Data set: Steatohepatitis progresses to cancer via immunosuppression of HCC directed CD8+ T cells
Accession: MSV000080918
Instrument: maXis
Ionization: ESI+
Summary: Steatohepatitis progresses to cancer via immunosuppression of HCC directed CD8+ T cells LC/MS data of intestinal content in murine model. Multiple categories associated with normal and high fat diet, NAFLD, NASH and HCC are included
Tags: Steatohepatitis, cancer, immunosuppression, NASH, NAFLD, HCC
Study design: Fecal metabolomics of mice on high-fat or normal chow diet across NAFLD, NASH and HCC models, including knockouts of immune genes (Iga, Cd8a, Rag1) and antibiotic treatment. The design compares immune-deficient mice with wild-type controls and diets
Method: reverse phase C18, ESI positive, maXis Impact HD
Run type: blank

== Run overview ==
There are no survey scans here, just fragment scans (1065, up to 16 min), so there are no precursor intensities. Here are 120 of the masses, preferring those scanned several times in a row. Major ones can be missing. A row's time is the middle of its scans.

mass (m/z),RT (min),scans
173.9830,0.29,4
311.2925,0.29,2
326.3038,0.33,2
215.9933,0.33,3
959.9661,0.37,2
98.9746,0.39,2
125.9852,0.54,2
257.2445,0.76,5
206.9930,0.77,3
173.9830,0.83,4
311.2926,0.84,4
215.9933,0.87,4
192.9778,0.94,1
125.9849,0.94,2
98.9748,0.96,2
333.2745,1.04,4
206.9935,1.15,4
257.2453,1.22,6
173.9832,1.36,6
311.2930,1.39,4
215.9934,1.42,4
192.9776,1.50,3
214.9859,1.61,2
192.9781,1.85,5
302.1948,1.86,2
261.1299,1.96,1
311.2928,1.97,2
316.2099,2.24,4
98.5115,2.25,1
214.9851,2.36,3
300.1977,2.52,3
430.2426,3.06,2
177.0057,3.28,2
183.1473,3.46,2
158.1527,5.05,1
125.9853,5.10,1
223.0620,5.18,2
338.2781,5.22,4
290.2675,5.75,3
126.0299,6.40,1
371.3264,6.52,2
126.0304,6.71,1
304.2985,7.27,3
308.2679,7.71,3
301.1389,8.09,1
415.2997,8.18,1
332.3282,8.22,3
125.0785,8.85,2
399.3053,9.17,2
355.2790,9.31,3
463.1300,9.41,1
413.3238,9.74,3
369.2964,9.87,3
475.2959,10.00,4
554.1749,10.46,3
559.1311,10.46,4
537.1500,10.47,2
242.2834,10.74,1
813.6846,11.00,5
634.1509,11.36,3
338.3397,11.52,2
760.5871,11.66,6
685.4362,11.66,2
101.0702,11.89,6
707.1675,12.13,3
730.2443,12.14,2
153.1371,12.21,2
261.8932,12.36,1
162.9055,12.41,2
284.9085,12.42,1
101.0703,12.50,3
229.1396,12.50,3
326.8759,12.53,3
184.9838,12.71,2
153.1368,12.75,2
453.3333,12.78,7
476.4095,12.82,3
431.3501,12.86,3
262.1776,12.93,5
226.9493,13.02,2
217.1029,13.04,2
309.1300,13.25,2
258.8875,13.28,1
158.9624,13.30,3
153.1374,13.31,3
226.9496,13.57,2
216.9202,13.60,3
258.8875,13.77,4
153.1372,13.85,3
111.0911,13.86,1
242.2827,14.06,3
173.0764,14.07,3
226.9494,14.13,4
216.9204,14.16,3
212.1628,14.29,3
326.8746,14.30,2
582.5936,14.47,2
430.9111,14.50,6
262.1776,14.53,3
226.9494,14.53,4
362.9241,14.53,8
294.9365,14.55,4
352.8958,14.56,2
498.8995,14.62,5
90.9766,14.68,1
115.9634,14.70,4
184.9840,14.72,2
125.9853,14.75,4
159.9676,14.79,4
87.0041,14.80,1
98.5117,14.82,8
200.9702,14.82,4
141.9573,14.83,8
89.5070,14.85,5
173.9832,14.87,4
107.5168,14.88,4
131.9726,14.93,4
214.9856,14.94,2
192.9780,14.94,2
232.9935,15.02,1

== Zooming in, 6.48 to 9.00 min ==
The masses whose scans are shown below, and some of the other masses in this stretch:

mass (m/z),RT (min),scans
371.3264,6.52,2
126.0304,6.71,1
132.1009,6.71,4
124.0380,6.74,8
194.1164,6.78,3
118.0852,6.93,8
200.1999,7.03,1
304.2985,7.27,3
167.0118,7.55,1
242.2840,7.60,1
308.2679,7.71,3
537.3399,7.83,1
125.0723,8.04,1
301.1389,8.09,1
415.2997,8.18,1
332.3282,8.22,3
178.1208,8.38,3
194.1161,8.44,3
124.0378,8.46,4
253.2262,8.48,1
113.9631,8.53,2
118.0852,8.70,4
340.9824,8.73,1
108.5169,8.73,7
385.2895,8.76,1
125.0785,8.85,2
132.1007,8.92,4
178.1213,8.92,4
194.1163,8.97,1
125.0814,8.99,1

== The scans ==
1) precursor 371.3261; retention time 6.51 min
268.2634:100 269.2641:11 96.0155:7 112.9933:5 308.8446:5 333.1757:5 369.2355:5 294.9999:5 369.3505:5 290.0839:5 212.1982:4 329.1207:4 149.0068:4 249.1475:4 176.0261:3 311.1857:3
Ion formula C21H43N2O3+; adduct and structure open. This scan alone may not settle the call. Confidence 0.95.
Fragment ions: 268.2634 = C17H34NO+ (C4H9NO2 lost)

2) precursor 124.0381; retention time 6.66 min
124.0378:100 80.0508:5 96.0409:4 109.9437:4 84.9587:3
Ion formula probably C6H6NO2+.

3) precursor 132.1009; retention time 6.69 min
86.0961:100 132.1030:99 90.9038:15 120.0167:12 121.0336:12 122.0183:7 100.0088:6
Tentatively Leucine, CC(C)CC(N)C(=O)O or a related isomer (C6H13NO2, [M+H]+). Confidence 0.56. Likely class: Carboxylic acids and derivatives. This scan alone may not settle the call.
Fragment ions: 86.0961 = C5H12N+ (CH2O2 lost) | 132.1030 = C6H14NO2+ precursor

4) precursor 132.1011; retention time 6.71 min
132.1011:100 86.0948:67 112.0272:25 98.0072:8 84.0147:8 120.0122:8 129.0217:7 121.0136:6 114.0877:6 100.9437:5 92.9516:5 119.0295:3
C6H14NO2+; most likely C6H13NO2 as [M+H]+. No structure assigned. Confidence 0.96.
Fragment ions: 86.0948 = C5H12N+ (CH2O2 lost) | 132.1011 = C6H14NO2+ precursor
Ranked candidates for C6H13NO2 [M+H]+: Leucine, CC(C)CC(N)C(=O)O (0.18) | Isoleucine, CCC(C)C(N)C(=O)O (0.04) | something else (0.78)

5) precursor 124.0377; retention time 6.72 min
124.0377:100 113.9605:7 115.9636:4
Likely inorganic or metal-containing ion. This scan alone may not settle the call. Confidence 0.78.

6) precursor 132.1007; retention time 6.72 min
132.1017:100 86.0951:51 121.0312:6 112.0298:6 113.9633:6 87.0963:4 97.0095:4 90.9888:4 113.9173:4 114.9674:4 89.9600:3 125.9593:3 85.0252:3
Ion formula probably C6H14NO2+. Confidence 0.79. Likely class: Carboxylic acids and derivatives.
Fragment ions: 86.0951 = C5H12N+ (CH2O2 lost) | 132.1017 = C6H14NO2+ precursor
Ranked candidates for C6H13NO2 [M+H]+: Leucine, CC(C)CC(N)C(=O)O (0.16) | Isoleucine, CCC(C)C(N)C(=O)O (0.05) | something else (0.79)

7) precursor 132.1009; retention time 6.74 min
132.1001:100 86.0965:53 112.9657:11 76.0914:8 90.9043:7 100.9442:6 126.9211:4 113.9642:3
Losses from the precursor: CH2O2 to 86.0965. Formula candidates: C6H14NO2+ 0.11.

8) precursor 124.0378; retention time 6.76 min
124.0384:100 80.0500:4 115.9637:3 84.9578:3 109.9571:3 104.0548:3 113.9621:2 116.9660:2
Ion formula C6H6NO2+; adduct and structure open. This scan alone may not settle the call.

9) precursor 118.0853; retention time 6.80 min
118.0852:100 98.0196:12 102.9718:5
Ion formula probably C5H12NO2+. This scan alone may not settle the call.

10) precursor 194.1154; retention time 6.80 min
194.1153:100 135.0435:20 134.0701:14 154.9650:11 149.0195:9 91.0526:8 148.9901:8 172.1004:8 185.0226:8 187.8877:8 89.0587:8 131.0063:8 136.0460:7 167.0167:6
Ion formula probably C11H16NO2+. This scan alone may not settle the call.

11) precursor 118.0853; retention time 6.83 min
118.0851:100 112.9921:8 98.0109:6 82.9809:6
Ion formula probably C5H12NO2+.

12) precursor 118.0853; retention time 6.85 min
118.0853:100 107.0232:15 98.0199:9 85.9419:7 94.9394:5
Ion formula probably C5H12NO2+.

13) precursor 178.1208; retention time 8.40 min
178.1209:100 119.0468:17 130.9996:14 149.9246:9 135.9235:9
Ion formula C11H16NO+; adduct and structure open. This scan alone may not settle the call.

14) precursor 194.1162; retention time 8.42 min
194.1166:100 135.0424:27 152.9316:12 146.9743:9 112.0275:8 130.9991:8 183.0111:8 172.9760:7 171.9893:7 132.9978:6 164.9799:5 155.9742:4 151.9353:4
Ion formula probably C11H16NO2+. This scan alone may not settle the call.

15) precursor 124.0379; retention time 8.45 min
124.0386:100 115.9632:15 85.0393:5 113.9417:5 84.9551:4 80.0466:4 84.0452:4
Ion formula C6H6NO2+; adduct and structure open. This scan alone may not settle the call.

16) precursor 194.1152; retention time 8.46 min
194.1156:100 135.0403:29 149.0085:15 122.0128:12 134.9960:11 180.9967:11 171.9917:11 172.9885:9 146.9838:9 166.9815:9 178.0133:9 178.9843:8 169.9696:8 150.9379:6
Ion formula probably C11H16NO2+. This scan alone may not settle the call.

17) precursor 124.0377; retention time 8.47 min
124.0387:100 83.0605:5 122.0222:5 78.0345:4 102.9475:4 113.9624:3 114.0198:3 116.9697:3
Likely inorganic or metal-containing ion. This scan alone may not settle the call. Confidence 0.59.

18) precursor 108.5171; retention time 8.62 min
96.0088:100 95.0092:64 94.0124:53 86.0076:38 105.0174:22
Unassigned.

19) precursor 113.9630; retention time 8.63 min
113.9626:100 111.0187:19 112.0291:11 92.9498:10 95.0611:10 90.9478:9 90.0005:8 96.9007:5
Likely iron adduct ion: FeC2H4NO+. This scan alone may not settle the call. Confidence 0.90.

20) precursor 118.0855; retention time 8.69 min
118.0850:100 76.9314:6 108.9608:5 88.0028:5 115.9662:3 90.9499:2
Ion formula probably C5H12NO2+.

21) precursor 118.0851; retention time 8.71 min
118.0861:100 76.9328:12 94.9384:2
Ion formula C5H12NO2+; adduct and structure open. This scan alone may not settle the call.

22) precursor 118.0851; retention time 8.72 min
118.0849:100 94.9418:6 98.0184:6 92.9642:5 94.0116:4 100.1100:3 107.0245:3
Ion formula probably C5H12NO2+. This scan alone may not settle the call.

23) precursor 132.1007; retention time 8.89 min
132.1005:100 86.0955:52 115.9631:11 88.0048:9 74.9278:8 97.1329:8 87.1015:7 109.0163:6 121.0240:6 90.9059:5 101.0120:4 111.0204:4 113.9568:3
C6H14NO2+; most likely C6H13NO2 as [M+H]+. No structure assigned.

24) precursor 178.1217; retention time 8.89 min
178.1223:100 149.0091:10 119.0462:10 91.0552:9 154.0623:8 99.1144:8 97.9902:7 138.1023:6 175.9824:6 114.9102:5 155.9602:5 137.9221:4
Ion formula C11H16NO+; adduct and structure open. This scan alone may not settle the call.

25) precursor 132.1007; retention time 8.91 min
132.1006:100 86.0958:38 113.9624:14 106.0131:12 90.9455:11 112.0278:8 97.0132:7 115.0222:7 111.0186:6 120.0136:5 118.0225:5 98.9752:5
Ion formula probably C6H14NO2+.

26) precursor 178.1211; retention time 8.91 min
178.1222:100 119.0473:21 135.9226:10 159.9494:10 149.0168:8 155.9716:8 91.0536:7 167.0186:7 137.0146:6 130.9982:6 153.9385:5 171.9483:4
Ion formula C11H16NO+; adduct and structure open. This scan alone may not settle the call.

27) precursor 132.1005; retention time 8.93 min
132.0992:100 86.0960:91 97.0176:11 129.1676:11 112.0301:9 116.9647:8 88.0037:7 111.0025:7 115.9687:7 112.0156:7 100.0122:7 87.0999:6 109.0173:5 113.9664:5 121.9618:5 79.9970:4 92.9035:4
Losses from the precursor: CH2O2 to 86.0960.

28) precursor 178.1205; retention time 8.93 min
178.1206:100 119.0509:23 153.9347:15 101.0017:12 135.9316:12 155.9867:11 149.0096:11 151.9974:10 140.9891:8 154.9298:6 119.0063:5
Ion formula C11H16NO+; adduct and structure open. This scan alone may not settle the call.

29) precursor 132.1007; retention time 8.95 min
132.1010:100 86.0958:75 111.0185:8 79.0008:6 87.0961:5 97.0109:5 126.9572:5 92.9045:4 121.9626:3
Tentatively Leucine, CC(C)CC(N)C(=O)O or a related isomer (C6H13NO2, [M+H]+). Confidence 0.57. Likely class: Carboxylic acids and derivatives. This scan alone may not settle the call.
Fragment ions: 86.0958 = C5H12N+ (CH2O2 lost) | 132.1010 = C6H14NO2+ precursor

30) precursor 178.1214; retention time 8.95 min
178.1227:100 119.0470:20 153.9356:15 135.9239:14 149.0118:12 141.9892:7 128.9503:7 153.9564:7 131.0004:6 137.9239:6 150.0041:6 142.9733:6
Ion formula probably C11H16NO+. This scan alone may not settle the call.

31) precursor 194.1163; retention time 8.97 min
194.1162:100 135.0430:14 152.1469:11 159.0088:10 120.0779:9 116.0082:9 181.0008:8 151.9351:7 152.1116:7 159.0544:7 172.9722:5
Ion formula probably C11H16NO2+. This scan alone may not settle the call.

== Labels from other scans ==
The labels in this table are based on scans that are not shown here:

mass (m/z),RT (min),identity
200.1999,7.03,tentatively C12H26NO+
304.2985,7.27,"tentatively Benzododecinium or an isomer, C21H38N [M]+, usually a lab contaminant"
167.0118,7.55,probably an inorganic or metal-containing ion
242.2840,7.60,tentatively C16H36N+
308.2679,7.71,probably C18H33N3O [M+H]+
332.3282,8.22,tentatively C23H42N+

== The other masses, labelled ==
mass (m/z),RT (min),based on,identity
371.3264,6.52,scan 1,probably C21H43N2O3+
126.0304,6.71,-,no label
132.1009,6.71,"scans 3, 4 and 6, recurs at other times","tentatively Leucine or an isomer, C6H13NO2 [M+H]+ (perhaps background, or a peak's tail)"
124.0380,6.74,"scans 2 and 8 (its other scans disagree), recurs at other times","tentatively C6H6NO2+ (perhaps background, or a peak's tail)"
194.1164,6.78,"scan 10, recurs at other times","tentatively C11H16NO2+ (perhaps background, or a peak's tail)"
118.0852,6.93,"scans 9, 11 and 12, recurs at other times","tentatively C5H12NO2+ (perhaps background, or a peak's tail)"
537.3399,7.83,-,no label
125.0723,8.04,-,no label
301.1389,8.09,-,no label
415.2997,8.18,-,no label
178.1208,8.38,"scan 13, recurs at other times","probably C11H16NO+ (perhaps background, or a peak's tail)"
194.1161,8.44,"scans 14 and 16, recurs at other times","tentatively C11H16NO2+ (perhaps background, or a peak's tail)"
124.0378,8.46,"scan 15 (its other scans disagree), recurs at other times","probably C6H6NO2+ (perhaps background, or a peak's tail)"
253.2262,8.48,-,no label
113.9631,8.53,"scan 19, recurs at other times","probably an iron adduct ion (perhaps background, or a peak's tail)"
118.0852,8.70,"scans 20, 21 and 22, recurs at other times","tentatively C5H12NO2+ (perhaps background, or a peak's tail)"
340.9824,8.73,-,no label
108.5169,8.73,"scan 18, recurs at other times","no label (perhaps background, or a peak's tail)"
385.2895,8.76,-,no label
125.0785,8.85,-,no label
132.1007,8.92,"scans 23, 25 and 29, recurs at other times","tentatively Leucine or an isomer, C6H13NO2 [M+H]+ (perhaps background, or a peak's tail)"
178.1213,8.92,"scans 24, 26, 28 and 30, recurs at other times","probably C11H16NO+ (perhaps background, or a peak's tail)"
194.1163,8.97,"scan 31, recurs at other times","tentatively C11H16NO2+ (perhaps background, or a peak's tail)"
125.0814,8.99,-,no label